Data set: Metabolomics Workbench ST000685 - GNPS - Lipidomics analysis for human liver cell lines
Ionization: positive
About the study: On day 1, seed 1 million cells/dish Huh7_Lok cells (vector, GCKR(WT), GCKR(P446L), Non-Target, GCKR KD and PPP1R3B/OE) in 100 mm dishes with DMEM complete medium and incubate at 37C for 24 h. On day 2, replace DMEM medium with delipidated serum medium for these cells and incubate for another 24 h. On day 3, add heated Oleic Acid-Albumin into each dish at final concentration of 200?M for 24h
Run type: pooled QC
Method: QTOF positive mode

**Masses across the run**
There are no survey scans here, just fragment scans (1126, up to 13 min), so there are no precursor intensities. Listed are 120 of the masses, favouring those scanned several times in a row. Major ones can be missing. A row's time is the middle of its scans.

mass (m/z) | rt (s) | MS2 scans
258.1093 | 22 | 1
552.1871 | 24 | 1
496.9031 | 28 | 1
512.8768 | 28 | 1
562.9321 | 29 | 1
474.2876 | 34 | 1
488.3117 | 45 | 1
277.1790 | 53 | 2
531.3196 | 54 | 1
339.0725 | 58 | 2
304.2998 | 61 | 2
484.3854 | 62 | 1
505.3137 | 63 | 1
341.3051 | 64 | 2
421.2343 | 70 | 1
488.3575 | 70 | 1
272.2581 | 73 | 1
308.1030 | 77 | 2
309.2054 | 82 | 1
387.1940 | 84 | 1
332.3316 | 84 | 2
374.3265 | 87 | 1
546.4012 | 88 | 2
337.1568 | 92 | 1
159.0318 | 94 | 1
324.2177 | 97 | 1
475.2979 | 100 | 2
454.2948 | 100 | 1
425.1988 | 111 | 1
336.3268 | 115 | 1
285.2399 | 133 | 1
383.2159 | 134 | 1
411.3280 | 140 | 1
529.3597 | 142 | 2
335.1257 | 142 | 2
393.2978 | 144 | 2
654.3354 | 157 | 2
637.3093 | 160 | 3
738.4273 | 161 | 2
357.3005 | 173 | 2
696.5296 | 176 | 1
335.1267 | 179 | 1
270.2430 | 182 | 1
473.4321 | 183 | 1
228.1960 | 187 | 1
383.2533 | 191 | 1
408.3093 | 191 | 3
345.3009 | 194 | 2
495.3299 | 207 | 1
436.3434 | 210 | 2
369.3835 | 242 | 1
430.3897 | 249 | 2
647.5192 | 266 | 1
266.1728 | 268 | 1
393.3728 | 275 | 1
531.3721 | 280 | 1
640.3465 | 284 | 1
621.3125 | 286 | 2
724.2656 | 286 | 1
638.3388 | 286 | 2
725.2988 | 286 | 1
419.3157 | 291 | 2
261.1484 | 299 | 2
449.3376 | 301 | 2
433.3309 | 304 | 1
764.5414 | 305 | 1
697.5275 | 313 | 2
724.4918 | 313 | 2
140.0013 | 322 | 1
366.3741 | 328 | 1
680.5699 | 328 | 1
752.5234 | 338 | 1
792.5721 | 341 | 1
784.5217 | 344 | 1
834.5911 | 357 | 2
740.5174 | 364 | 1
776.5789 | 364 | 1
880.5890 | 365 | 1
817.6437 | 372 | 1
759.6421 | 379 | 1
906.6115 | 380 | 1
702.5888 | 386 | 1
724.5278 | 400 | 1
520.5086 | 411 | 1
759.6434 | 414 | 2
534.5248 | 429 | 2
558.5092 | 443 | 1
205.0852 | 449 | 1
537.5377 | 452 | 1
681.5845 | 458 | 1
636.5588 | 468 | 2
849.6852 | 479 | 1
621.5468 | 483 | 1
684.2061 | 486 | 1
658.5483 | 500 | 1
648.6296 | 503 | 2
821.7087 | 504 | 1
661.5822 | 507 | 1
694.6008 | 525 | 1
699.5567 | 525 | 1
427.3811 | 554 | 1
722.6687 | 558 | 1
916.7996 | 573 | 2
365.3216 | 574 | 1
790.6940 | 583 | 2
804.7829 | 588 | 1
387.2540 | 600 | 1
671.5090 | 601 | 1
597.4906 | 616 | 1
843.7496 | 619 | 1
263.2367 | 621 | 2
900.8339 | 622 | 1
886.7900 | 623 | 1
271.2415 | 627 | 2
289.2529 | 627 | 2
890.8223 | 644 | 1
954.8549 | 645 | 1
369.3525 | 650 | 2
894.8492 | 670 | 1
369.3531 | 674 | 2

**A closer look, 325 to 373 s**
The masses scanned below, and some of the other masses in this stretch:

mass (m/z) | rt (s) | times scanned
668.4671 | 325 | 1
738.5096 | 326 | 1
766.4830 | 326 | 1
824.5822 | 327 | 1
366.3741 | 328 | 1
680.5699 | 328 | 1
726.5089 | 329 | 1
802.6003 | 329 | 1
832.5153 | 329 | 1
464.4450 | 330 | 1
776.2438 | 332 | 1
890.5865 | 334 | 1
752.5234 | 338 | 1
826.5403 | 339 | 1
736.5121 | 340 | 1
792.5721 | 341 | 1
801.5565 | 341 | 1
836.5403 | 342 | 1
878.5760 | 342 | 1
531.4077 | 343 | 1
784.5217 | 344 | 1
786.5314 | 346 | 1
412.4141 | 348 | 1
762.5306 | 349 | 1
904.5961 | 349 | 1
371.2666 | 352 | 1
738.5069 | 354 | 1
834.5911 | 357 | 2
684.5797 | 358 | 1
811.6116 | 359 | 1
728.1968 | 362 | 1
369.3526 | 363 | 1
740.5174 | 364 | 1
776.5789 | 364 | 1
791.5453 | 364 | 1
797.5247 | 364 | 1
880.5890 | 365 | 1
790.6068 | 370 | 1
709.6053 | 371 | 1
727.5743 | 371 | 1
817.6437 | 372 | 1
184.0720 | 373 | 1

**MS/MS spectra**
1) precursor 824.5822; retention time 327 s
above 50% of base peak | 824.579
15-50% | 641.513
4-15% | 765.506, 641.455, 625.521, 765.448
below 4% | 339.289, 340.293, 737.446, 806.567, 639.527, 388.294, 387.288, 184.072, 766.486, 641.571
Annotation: Tentatively the lipid PC 36:2;O (C44H84NO9P, [M+Na]+).
Peak formulas, by exact mass: 340.293 C22H39NNa+; 625.521 C41H69O4+; 765.506 C41H75NaO9P+ (loss of C3H9N); 806.567 C44H82NNaO8P+ (loss of H2O); 824.579 precursor

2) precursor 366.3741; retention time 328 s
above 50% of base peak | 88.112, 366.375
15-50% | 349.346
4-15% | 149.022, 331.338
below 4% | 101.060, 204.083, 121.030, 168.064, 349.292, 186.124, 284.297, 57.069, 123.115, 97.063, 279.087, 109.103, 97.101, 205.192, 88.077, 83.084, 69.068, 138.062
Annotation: Tentatively N-pentylnonadec-9-enamide, CCCCCCCCCC=CCCCCCCCC(=O)NCCCCC or a related isomer (C24H47NO, [M+H]+).
Ranked candidates for C24H47NO [M+H]+: N-pentylnonadec-9-enamide, CCCCCCCCCC=CCCCCCCCC(=O)NCCCCC, p=15%; something else, p=85%
Peak formulas, by exact mass: 88.112 C5H14N+; 331.338 C24H43+ (loss of H2O + NH3); 349.346 C24H45O+ (loss of NH3); 366.375 precursor

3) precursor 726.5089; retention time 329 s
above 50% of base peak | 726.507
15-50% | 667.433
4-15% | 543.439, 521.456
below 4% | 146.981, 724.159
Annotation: Lipid PC 30:1 (C38H74NO8P, [M+Na]+); chains and positions are not fixed.
Peak formulas, by exact mass: 146.981 C2H5NaO4P+; 667.433 C35H65NaO8P+ (loss of C3H9N); 726.507 precursor

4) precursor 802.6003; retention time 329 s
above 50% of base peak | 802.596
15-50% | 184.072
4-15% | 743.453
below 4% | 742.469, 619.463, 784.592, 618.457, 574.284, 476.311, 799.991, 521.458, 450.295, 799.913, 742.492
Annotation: Elutes with scan 1, and together they fit one molecule, C44H84NO9P, as [M+Na]+ there and [M+H]+ here. The ion is then C44H85NO9P+.
Peak formulas, by exact mass: 184.072 C5H15NO4P+; 450.295 C22H45NO6P+; 476.311 C24H47NO6P+; 521.458 C33H61O4+; 802.596 precursor

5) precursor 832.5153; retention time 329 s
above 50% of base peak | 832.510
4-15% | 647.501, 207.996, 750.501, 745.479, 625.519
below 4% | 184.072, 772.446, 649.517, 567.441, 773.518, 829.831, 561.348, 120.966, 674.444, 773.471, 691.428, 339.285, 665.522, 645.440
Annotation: Likely formula C44H76NO10P ([M+Na]+, ion C44H76NNaO10P+). Class: Glycerophospholipids.
Peak formulas, by exact mass: 207.996 C3H8NNaO6P+; 339.285 C19H40NaO3+; 772.446 C41H68NNaO9P+ (loss of C3H8O); 832.510 precursor

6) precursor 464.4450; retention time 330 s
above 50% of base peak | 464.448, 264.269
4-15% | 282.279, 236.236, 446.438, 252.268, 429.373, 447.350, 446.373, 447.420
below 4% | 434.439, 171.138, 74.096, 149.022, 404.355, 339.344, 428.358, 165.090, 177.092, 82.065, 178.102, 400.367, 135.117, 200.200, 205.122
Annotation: Tentatively the lipid Cer 30:1;O2 (C30H59NO3, [M+H-H2O]+).
Peak formulas, by exact mass: 236.236 C16H30N+; 252.268 C17H34N+; 264.269 C18H34N+; 282.279 C18H36NO+ (loss of C12H22O); 446.438 C30H56NO+ (loss of H2O); 447.420 C30H55O2+ (loss of NH3); 464.448 precursor

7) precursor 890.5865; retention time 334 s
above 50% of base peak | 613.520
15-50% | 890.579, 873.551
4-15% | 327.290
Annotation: Likely formula C46H81O13P ([M+NH4]+, ion C46H85NO13P+). Class: Glycerophospholipids.
Peak formulas, by exact mass: 327.290 C20H39O3+; 613.520 C40H69O4+; 873.551 C46H82O13P+ (loss of NH3); 890.579 precursor

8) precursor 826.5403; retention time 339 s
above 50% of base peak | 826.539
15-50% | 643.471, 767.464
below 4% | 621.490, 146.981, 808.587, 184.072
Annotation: Likely formula C46H78NO8P ([M+Na]+, ion C46H78NNaO8P+). Class: Glycerophospholipids.
Peak formulas, by exact mass: 146.981 C2H5NaO4P+; 767.464 C43H69NaO8P+ (loss of C3H9N); 826.539 precursor

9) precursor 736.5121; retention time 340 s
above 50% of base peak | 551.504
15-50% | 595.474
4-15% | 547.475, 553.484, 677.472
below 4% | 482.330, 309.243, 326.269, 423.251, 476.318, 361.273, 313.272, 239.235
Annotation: [M+H]+ of PS 32:0, C38H74NO10P (rule-based lipid annotation).
Peak formulas, by exact mass: 547.475 C35H63O4+; 551.504 C35H67O4+ (loss of C3H8NO6P); 553.484 C34H65O5+ (loss of C4H10NO5P); 677.472 C36H70O9P+ (loss of C2H5NO)

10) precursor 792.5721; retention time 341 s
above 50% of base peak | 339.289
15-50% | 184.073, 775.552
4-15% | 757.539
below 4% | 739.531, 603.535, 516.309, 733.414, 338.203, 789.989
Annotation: The ion is C42H83NO10P+. Class: Glycerophospholipids.
Peak formulas, by exact mass: 184.073 C5H15NO4P+; 339.289 C21H39O3+; 757.539 C42H78O9P+ (loss of H2O + NH3); 775.552 C42H80O10P+ (loss of NH3)

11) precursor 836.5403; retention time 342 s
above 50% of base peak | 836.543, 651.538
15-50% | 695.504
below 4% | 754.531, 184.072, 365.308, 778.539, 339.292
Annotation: Tentative composition C46H79NO10P+.

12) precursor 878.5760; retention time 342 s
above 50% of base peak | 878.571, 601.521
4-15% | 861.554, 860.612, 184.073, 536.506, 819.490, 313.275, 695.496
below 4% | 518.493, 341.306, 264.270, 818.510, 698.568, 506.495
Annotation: phosphatidylinositol; PI 36:3; C45H81O13P; [M+NH4]+.
Peak formulas, by exact mass: 313.275 C19H37O3+; 601.521 C39H69O4+; 861.554 C45H82O13P+ (loss of NH3); 878.571 precursor

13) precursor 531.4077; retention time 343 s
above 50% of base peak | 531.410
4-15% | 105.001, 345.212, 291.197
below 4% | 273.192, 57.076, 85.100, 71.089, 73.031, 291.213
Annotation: Tentative composition C30H59O5S+. A better scan would help confirm this.

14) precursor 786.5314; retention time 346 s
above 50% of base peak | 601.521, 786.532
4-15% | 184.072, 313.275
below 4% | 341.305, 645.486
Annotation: phosphatidylserine; PS 36:3; C42H76NO10P; [M+H]+. Sum composition; the individual chains are not resolved.
Peak formulas, by exact mass: 313.275 C19H37O3+; 601.521 C39H69O4+ (loss of C3H8NO6P); 786.532 precursor

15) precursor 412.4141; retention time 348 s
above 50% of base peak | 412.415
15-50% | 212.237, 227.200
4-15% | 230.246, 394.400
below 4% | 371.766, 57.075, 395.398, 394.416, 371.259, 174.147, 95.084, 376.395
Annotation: Likely formula C26H53NO2 ([M+H]+, ion C26H54NO2+). Class: Fatty Acyls.
Ranked candidates for C26H53NO2 [M+H]+: CCCCCCCCCCCCNCCOC(=O)CCCCCCCCCCC (in silico), p=14%; something else, p=86%
Peak formulas, by exact mass: 212.237 C14H30N+; 227.200 C14H27O2+ (loss of C12H27N); 230.246 C14H32NO+ (loss of C12H22O); 394.400 C26H52NO+ (loss of H2O); 412.415 precursor

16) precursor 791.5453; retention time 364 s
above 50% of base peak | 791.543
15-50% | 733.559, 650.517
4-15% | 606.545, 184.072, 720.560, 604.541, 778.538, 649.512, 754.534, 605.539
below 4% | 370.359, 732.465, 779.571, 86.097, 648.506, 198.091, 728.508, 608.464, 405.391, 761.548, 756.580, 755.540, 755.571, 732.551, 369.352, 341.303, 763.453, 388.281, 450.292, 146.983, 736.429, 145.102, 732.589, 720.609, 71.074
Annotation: Neutral losses: C3H9N to 732.465, C2H8NO4P to 650.517. By mass alone: 86.097 C5H12N+.

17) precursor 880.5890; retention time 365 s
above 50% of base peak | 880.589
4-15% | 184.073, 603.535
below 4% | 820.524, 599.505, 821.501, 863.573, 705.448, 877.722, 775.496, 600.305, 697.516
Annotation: Tentative composition C45H87NO13P+. Class: Glycerophospholipids.
Peak formulas, by exact mass: 184.073 C5H15NO4P+; 603.535 C39H71O4+; 705.448 C33H70O13P+ (loss of C12H17N); 820.524 C42H79NO12P+ (loss of C3H8O); 880.589 precursor

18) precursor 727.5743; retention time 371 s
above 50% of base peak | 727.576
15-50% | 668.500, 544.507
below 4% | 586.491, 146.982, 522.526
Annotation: Likely formula C39H81N2O6P ([M+Na]+, ion C39H81N2NaO6P+). Class: Sphingolipids. A better scan would help confirm this.
Peak formulas, by exact mass: 668.500 C36H72NNaO6P+ (loss of C3H9N); 727.576 precursor

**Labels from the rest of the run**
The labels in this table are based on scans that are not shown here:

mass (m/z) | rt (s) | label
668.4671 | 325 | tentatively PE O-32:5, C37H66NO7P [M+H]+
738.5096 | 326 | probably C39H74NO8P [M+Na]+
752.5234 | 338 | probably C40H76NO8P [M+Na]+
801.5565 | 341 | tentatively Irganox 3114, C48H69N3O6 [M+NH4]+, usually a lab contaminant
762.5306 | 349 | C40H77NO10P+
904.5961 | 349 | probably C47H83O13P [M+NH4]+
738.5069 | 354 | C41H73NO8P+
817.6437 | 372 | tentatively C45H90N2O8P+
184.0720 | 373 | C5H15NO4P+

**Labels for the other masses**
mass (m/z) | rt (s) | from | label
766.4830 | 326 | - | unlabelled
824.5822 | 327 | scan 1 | tentatively PC 36:2;O, C44H84NO9P [M+Na]+
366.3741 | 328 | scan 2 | tentatively N-pentylnonadec-9-enamide or an isomer, C24H47NO [M+H]+
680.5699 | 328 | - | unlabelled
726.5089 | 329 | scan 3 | PC 30:1, C38H74NO8P [M+Na]+
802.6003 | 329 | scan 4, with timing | probably [M+H]+ of the molecule that gives 824.5822 (tentatively PC 36:2;O)
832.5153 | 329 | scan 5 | probably C44H76NO10P [M+Na]+
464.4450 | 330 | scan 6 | tentatively Cer 30:1;O2, C30H59NO3 [M+H-H2O]+
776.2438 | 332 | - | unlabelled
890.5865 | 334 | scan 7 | probably C46H81O13P [M+NH4]+
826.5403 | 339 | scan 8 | probably C46H78NO8P [M+Na]+
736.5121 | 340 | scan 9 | PS 32:0, C38H74NO10P [M+H]+
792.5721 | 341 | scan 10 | C42H83NO10P+
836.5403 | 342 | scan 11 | tentatively C46H79NO10P+
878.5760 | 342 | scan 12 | PI 36:3, C45H81O13P [M+NH4]+
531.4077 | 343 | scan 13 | tentatively C30H59O5S+
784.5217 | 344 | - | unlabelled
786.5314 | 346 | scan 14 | PS 36:3, C42H76NO10P [M+H]+
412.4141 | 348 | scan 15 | probably C26H53NO2 [M+H]+
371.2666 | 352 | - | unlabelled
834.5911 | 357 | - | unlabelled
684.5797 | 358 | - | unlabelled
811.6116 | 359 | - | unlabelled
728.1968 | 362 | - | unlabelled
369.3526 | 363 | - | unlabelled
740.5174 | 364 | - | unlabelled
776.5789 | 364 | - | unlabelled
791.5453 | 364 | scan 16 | unlabelled
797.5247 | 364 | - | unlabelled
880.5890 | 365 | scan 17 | tentatively C45H87NO13P+
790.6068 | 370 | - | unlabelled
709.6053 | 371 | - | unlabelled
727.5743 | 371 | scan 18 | probably C39H81N2O6P [M+Na]+

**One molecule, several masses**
- At 327 s, 2 masses probably come from one molecule, tentatively PC 36:2;O (C44H84NO9P): 824.5822 [M+Na]+ and 802.6003 [M+H]+.